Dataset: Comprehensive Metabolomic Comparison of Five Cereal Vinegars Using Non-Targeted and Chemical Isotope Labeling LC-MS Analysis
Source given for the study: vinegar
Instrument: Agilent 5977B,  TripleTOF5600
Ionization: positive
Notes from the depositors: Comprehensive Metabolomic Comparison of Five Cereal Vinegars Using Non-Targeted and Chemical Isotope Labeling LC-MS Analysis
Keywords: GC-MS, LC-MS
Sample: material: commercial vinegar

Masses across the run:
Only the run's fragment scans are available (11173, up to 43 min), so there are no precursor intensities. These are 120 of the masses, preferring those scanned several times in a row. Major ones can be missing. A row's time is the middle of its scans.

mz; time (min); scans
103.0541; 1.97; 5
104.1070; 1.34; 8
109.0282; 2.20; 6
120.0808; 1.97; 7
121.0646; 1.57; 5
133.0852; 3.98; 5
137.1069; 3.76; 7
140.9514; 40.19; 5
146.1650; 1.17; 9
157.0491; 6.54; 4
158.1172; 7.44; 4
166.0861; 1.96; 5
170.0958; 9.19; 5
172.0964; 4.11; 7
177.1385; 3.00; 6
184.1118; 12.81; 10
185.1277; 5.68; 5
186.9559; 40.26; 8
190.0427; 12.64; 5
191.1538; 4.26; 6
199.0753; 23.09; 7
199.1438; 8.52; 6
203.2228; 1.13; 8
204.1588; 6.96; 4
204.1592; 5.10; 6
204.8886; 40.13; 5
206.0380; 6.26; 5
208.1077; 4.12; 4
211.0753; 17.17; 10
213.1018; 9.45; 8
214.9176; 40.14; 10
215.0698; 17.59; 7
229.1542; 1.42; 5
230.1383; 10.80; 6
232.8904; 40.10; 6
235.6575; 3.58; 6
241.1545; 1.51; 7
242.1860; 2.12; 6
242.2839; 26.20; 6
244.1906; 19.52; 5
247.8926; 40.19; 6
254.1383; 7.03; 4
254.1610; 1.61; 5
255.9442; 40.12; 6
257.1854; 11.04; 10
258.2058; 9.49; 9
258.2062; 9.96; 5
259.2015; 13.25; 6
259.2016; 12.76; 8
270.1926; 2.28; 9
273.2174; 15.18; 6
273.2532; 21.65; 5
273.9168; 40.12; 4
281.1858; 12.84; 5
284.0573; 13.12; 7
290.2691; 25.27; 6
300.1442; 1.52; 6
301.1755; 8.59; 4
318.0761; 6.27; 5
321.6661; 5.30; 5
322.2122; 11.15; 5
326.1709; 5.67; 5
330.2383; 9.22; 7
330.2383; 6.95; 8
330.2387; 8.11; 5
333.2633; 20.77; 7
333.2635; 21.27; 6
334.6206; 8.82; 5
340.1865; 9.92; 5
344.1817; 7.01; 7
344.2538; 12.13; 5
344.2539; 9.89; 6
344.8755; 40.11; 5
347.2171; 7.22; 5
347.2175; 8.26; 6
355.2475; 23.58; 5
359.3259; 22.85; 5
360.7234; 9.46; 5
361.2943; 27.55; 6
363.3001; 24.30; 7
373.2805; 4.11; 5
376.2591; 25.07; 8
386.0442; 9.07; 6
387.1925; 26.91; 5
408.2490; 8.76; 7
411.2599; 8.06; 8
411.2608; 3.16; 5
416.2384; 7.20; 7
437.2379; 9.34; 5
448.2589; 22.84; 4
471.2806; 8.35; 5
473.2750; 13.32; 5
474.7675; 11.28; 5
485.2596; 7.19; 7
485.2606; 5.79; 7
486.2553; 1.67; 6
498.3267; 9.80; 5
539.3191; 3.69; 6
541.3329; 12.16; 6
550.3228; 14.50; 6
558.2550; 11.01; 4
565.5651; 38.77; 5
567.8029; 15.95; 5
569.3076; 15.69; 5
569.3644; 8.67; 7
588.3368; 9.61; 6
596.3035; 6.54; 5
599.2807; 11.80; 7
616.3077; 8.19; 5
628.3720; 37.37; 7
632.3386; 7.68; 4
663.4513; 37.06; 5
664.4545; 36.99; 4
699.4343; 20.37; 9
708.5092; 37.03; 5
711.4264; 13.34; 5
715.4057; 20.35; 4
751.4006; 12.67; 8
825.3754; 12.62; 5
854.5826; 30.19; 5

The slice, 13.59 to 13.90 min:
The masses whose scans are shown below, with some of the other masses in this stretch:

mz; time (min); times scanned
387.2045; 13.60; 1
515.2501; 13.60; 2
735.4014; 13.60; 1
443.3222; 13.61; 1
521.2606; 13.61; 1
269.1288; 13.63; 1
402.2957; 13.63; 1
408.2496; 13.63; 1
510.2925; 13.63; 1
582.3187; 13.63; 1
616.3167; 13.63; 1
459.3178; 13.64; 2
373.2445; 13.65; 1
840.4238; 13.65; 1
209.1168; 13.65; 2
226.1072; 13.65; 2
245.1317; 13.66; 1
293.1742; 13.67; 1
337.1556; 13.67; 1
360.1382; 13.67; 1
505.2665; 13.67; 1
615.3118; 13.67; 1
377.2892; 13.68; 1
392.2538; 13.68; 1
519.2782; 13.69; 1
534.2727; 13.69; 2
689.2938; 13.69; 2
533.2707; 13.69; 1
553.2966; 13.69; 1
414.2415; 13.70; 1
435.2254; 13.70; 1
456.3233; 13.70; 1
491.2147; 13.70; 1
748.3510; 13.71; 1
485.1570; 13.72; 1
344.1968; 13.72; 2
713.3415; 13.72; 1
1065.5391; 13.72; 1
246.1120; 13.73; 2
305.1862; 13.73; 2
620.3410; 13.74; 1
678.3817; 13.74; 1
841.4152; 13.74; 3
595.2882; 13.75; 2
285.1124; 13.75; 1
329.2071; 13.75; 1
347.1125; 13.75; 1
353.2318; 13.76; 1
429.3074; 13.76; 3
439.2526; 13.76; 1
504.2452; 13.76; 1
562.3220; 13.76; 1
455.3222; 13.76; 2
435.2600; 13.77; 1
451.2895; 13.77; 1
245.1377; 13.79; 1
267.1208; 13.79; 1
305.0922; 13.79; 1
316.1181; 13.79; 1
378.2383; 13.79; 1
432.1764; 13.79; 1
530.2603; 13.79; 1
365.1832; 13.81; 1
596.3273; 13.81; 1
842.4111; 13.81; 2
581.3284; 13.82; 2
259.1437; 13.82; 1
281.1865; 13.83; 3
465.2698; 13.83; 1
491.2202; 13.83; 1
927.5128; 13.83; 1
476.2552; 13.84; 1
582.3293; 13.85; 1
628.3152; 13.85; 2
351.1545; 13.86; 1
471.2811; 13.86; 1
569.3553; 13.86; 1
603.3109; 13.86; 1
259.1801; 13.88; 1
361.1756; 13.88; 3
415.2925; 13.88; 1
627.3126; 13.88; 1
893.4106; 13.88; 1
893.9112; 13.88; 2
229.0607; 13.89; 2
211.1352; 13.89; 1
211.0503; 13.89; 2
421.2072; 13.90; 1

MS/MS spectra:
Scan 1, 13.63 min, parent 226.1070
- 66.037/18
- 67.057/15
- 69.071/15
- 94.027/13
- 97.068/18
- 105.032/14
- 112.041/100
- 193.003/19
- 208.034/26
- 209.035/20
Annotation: Best ion formula, uncertain: C11H16NO4+. Some main peaks are unassigned, so the spectrum may be mixed.

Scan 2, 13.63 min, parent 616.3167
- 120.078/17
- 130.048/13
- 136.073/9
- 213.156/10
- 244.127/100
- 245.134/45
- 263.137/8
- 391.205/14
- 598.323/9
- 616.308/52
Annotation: Likely formula C30H42N6O8 ([M+H]+, ion C30H43N6O8+). Estimated probability 0.84. Likely class: Polypeptides. The selected precursor is its M+1 isotope peak.

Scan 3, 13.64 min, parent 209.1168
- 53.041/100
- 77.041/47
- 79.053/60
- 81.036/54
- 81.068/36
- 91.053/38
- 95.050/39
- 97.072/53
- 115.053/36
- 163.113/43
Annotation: The ion is C12H17O3+. Some main peaks are unassigned, so the spectrum may be mixed.

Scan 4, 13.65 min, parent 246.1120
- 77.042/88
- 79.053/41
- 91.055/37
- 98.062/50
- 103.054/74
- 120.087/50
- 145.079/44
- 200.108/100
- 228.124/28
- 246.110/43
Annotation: The ion is C14H16NO3+.

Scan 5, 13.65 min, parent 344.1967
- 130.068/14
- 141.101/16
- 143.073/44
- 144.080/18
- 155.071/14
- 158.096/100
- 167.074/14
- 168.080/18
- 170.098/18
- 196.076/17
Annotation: Likely formula C19H25N3O3 ([M+H]+, ion C19H26N3O3+). Estimated probability 0.96.
Peaks:
- 141.101 C7H13N2O+
- 143.073 C10H9N+•
- 155.071 C8H11O3+
- 158.096 C11H12N+
- 167.074 C12H9N+•
- 168.080 C12H10N+
- 170.098 C12H12N+
- 196.076 C13H10NO+
Chance of each structure for C19H25N3O3 [M+H]+:
- 8% CC(C)CC(NC(=O)C1Cc2c([nH]c3ccccc23)C(C)N1)C(=O)O (in silico)
- 5% CCC(C)C(NC(=O)C1Cc2c([nH]c3ccccc23)C(C)N1)C(=O)O (in silico)
- 87% other

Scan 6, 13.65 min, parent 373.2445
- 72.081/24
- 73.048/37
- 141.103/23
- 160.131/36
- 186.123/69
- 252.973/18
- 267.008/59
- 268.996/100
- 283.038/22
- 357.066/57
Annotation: Best ion formula, uncertain: C17H33N4O5+. Another ion of the same compound would help confirm this. Some main peaks are unassigned, so the spectrum may be mixed.

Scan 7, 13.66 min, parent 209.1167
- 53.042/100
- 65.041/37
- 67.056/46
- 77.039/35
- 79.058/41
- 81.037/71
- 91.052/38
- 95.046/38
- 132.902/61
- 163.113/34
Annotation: Best ion formula, uncertain: C12H17O3+. Some main peaks are unassigned, so the spectrum may be mixed.

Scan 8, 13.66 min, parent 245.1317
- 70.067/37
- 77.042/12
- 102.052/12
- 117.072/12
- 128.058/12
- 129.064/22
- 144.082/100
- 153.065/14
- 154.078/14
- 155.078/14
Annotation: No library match. No confident formula. Small ions: 144.082 C10H10N+.

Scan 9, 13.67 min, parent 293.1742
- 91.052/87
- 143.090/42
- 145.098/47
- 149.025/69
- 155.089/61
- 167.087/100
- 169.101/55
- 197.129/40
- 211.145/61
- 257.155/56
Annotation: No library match. No confident formula. Mass differences fit 2 H2O to 257.155.

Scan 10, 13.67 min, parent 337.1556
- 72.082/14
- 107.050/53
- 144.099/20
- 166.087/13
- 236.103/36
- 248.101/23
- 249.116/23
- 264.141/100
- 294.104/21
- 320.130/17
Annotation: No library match. No confident formula. Mass differences fit NH3 to 320.130. Small ions: 107.050 C7H7O+, 72.082 C4H10N+.

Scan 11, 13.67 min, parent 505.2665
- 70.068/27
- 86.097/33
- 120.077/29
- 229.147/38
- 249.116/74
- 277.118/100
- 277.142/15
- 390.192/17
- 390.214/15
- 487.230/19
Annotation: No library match. No confident formula. Small ions: 86.097 C5H12N+. Possible markers: 86.097 (leucine or isoleucine immonium).

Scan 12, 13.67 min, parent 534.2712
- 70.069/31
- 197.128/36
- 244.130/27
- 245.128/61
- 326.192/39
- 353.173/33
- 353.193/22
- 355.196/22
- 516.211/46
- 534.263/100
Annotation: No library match. No confident formula.

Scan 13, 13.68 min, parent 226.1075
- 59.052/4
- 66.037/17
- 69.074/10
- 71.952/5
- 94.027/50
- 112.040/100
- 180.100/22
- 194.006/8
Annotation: Best ion formula, uncertain: C11H16NO4+. This scan alone may not settle the call. Estimated probability 0.74.
Peaks:
- 112.040 C5H6NO2+

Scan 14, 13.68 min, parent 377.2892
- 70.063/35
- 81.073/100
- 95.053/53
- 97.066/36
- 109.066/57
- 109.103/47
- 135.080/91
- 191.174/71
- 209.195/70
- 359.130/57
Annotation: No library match. No confident formula. Small ions: 97.066 C6H9O+.

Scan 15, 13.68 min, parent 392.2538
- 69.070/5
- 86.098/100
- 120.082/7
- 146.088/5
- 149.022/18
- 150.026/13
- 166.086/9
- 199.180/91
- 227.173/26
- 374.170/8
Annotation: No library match. No confident formula. Small ions: 120.082 C8H10N+, 69.070 C5H9+.

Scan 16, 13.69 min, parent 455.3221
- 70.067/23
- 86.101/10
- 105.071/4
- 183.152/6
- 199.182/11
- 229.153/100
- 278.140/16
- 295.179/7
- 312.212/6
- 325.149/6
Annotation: Likely formula C23H42N4O5 ([M+H]+, ion C23H43N4O5+). This scan alone may not settle the call. Estimated probability 0.91.
Peaks:
- 105.071 C8H9+
- 199.182 C11H23N2O+
- 229.153 C11H21N2O3+

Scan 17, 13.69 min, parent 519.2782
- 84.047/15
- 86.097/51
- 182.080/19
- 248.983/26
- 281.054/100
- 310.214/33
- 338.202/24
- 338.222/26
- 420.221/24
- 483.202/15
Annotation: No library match. No confident formula. Small ions: 86.097 C5H12N+. Possible markers: 86.097 (leucine or isoleucine immonium).

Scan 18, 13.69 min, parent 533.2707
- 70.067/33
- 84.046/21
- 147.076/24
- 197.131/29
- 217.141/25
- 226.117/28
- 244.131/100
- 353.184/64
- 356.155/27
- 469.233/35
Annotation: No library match. No confident formula. Small ions: 147.076 C5H11N2O3+, 84.046 C4H6NO+. Possible markers: 84.046 (glutamate or glutamine fragment).

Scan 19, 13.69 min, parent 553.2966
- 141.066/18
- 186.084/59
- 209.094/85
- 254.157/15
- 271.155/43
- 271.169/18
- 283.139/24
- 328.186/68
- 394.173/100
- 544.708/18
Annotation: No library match. No confident formula.

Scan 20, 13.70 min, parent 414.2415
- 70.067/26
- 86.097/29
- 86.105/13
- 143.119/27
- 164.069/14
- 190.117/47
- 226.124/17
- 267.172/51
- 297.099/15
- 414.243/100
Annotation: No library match. No confident formula. Small ions: 143.119 C7H15N2O+, 86.097 C5H12N+. Possible markers: 86.097 (leucine or isoleucine immonium).

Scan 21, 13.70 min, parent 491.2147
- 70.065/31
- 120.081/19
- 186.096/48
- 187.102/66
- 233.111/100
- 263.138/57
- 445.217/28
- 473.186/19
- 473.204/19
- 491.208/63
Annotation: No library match. No confident formula. Mass differences fit H2O to 473.204. Small ions: 120.081 C8H10N+, 70.065 C4H8N+. Possible markers: 120.081 (phenylalanine immonium), 70.065 (proline immonium).

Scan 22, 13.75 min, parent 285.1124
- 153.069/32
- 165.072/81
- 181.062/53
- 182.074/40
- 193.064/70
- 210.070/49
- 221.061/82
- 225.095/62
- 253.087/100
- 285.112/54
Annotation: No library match. No confident formula. Mass differences fit CH4O to 253.087.

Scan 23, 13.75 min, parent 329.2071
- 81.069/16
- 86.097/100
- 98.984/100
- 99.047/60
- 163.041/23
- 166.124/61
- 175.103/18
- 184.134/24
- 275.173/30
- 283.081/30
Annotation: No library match. No confident formula. Small ions: 166.124 C10H16NO+, 86.097 C5H12N+. Possible markers: 86.097 (leucine or isoleucine immonium).

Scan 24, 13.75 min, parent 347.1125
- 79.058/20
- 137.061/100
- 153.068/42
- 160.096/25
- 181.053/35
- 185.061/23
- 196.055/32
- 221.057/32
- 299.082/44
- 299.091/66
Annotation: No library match. No confident formula. Mass differences fit C6H10O5 to 185.061.

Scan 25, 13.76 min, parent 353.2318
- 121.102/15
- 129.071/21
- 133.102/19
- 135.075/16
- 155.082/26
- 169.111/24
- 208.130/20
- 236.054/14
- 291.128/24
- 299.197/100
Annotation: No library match. No confident formula. Small ions: 133.102 C10H13+, 129.071 C10H9+, 121.102 C9H13+.

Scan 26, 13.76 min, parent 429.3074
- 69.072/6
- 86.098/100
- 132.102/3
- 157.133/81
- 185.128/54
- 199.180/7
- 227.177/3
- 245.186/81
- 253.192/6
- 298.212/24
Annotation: Likely formula C21H40N4O5 ([M+H]+, ion C21H41N4O5+). Estimated probability 0.99. Likely class: Polypeptides.
Peaks:
- 86.098 C5H12N+
- 157.133 C8H17N2O+
- 185.128 C9H17N2O2+
- 199.180 C11H23N2O+
- 245.186 C12H25N2O3+
- 253.192 C14H25N2O2+
- 298.212 C15H28N3O3+
Chance of each structure for C21H40N4O5 [M+H]+:
- 9% CC(C)CC(NC(=O)C(CC(C)C)NC(=O)C(CC(C)C)NC(=O)C(C)N)C(=O)O (in silico)
- 3% CCC(C)C(NC(=O)C(CC(C)C)NC(=O)C(CC(C)C)NC(=O)C(C)N)C(=O)O (in silico)
- 88% other

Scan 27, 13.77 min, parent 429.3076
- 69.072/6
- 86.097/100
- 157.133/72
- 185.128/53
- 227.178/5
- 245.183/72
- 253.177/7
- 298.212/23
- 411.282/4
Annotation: Likely formula C21H40N4O5 ([M+H]+, ion C21H41N4O5+). Estimated probability 0.98. Likely class: Polypeptides.
Peaks:
- 86.097 C5H12N+
- 157.133 C8H17N2O+
- 185.128 C9H17N2O2+
- 253.177 C10H25N2O5+
- 298.212 C15H28N3O3+
Chance of each structure for C21H40N4O5 [M+H]+:
- 9% CC(C)CC(NC(=O)C(CC(C)C)NC(=O)C(CC(C)C)NC(=O)C(C)N)C(=O)O (in silico)
- 3% CCC(C)C(NC(=O)C(CC(C)C)NC(=O)C(CC(C)C)NC(=O)C(C)N)C(=O)O (in silico)
- 88% other

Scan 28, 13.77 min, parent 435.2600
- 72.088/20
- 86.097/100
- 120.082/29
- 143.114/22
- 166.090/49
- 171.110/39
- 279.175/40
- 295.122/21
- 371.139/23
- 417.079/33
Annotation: The ion is C22H35N4O5+. Another ion of the same compound would help confirm this.

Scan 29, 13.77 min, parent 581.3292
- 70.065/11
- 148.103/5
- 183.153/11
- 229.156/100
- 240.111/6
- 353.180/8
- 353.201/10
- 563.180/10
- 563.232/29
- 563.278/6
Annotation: Likely formula C27H44N6O8 ([M+H]+, ion C27H45N6O8+). Estimated probability 0.89. Likely class: Polypeptides. This scan alone may not settle the call.
Peaks:
- 70.065 C4H8N+
- 229.156 C11H21N2O3+
- 353.201 C22H27NO3+•

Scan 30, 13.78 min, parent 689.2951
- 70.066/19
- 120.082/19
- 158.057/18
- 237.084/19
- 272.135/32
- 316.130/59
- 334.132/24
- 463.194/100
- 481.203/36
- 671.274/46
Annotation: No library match. No confident formula. Small ions: 120.082 C8H10N+, 70.066 C4H8N+. Possible markers: 120.082 (phenylalanine immonium), 70.066 (proline immonium).

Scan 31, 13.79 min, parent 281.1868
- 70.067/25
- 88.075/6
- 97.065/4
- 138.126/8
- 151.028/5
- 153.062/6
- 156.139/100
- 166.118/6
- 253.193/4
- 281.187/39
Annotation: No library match. Formula candidates: C15H25N2O3+, score 0.15. Small ions: 88.075 C4H10NO+.

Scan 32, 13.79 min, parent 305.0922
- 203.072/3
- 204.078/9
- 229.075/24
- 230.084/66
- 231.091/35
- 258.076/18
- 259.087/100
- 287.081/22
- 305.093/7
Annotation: Likely formula C18H12N2O3 ([M+H]+, ion C18H13N2O3+). Estimated probability 0.97.
Peaks:
- 229.075 C16H9N2+
- 230.084 C16H10N2+•
- 231.091 C16H11N2+
- 259.087 C17H11N2O+
- 287.081 C18H11N2O2+
- 305.093 C18H13N2O3+ (precursor)

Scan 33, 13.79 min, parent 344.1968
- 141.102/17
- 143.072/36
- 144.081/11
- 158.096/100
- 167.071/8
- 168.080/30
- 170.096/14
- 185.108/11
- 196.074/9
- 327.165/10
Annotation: Likely formula C19H25N3O3 ([M+H]+, ion C19H26N3O3+). Estimated probability 0.99.
Peaks:
- 141.102 C7H13N2O+
- 144.081 C10H10N+
- 158.096 C11H12N+
- 167.071 C9H11O3+
- 168.080 C12H10N+
- 170.096 C12H12N+
- 185.108 C12H13N2+
Chance of each structure for C19H25N3O3 [M+H]+:
- 8% CC(C)CC(NC(=O)C1Cc2c([nH]c3ccccc23)C(C)N1)C(=O)O (in silico)
- 5% CCC(C)C(NC(=O)C1Cc2c([nH]c3ccccc23)C(C)N1)C(=O)O (in silico)
- 87% other

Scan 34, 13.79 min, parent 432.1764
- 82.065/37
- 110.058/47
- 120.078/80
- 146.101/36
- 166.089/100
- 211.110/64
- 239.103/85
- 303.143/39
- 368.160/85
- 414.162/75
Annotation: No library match. No confident formula. Mass differences fit CH2O2 + H2O to 368.160. Small ions: 82.065 C5H8N+.

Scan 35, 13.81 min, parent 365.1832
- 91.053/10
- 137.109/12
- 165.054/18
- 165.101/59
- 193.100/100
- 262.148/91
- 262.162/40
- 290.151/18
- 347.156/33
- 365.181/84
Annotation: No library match. No confident formula. Mass differences fit C2H5NO2 to 290.151. Small ions: 137.109 C8H13N2+.

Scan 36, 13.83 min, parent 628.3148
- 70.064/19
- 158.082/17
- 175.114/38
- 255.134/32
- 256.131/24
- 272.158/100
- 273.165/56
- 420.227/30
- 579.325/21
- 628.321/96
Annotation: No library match. No confident formula. Small ions: 158.082 C7H12NO3+.

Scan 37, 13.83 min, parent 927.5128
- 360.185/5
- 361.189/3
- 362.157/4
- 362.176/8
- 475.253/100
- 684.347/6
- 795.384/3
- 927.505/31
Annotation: Likely formula C22H36N4O6 ([2M+Na]+, ion C44H72N8NaO12+). Another ion of the same compound would help confirm this. Estimated probability 0.91.

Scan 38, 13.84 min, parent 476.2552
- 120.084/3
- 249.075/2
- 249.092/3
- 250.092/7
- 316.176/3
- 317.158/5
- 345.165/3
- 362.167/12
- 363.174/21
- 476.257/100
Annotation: Likely formula C22H36N4O6 ([M+Na]+, ion C22H36N4NaO6+). The selected precursor is its M+1 isotope peak. Estimated probability 0.87.

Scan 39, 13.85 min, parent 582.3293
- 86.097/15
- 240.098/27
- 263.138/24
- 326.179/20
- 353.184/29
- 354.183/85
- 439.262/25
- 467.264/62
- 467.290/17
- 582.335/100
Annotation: Best ion formula, uncertain: C27H45N6O8+. The selected precursor is its M+1 isotope peak. Estimated probability 0.71.

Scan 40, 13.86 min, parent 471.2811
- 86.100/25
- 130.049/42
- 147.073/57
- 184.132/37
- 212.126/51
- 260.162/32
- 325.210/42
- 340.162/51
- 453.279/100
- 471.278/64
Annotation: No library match. No confident formula.

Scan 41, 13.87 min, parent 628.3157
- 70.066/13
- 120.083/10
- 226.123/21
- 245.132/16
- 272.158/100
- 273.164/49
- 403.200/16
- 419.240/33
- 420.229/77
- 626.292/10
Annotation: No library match. No confident formula.

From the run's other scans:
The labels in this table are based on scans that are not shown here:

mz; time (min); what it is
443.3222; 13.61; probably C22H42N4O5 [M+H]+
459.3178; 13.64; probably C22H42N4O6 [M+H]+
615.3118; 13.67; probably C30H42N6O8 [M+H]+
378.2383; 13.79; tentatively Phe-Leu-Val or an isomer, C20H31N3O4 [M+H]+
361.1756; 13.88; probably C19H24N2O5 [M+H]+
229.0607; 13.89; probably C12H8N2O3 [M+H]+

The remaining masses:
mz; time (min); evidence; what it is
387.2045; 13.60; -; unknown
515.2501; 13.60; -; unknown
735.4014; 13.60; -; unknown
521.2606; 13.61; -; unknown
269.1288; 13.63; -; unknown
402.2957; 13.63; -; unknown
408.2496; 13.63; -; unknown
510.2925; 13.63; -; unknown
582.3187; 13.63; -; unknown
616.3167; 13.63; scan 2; perhaps an isotope peak of C30H43N6O8+
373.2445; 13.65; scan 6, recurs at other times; tentatively C17H33N4O5+ (the spectrum may be mixed) (perhaps background, or a peak's tail)
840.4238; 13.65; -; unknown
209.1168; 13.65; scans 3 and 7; probably C12H17O3+ (the spectrum may be mixed)
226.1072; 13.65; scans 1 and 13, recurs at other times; tentatively C11H16NO4+ (the spectrum may be mixed) (perhaps background, or a peak's tail)
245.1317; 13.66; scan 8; unknown
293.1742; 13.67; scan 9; unknown
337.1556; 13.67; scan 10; unknown
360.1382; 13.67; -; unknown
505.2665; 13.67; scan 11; unknown
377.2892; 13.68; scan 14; unknown
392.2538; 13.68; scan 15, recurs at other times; unknown (perhaps background, or a peak's tail)
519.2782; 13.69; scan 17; unknown
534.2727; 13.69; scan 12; unknown
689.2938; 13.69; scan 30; unknown
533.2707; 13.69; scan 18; unknown
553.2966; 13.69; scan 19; unknown
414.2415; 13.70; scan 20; unknown
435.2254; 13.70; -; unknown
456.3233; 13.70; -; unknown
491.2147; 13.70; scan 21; unknown
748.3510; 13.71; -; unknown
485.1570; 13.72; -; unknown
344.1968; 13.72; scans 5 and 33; probably C19H25N3O3 [M+H]+
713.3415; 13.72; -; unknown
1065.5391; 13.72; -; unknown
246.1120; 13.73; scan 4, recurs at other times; probably C14H16NO3+ (perhaps background, or a peak's tail)
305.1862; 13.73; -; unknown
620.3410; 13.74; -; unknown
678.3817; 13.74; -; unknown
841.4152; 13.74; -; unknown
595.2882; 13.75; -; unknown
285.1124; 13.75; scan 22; unknown
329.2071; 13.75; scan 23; unknown
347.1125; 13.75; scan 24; unknown
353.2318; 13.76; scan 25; unknown
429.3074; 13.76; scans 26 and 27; probably C21H40N4O5 [M+H]+
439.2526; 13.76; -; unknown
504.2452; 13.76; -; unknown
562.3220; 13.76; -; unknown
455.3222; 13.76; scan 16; probably C23H42N4O5 [M+H]+
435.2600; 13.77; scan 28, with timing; probably [M+H-H2O]+ of the molecule that gives 927.5128 (C22H36N4O6)
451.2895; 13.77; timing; probably [M+Na]+ of the molecule that gives 429.3074 (C21H40N4O5)
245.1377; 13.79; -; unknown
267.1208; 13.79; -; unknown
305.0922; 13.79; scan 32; probably C18H12N2O3 [M+H]+
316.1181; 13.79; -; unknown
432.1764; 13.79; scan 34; unknown
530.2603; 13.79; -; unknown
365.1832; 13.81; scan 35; unknown
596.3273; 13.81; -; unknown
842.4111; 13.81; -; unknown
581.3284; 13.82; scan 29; probably C27H44N6O8 [M+H]+
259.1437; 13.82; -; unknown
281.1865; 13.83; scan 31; unknown
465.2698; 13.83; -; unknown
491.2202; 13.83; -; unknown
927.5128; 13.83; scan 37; probably C22H36N4O6 [2M+Na]+
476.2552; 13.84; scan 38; perhaps an isotope peak of C22H36N4NaO6+
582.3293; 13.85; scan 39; perhaps an isotope peak of C27H45N6O8+
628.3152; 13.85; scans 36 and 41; unknown
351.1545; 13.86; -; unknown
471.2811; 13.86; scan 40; unknown
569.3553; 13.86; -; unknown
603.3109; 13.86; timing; probably [M+Na]+ of the molecule that gives 581.3284 (C27H44N6O8)
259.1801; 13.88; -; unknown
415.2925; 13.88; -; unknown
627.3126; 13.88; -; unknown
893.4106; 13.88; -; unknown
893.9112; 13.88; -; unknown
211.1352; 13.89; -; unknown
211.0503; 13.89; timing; probably [M+H-H2O]+ of the molecule that gives 229.0607 (C12H8N2O3)
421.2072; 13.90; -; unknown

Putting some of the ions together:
- At 13.76 min, 2 masses probably come from one molecule, C21H40N4O5: 429.3074 [M+H]+ and 451.2895 [M+Na]+.
- At 13.82 min, 2 masses probably come from one molecule, C27H44N6O8: 581.3284 [M+H]+ and 603.3109 [M+Na]+.
- At 13.83 min, 2 masses probably come from one molecule, C22H36N4O6: 927.5128 [2M+Na]+ and 435.2600 [M+H-H2O]+.
- At 13.89 min, 2 masses probably come from one molecule, C12H8N2O3: 229.0607 [M+H]+ and 211.0503 [M+H-H2O]+.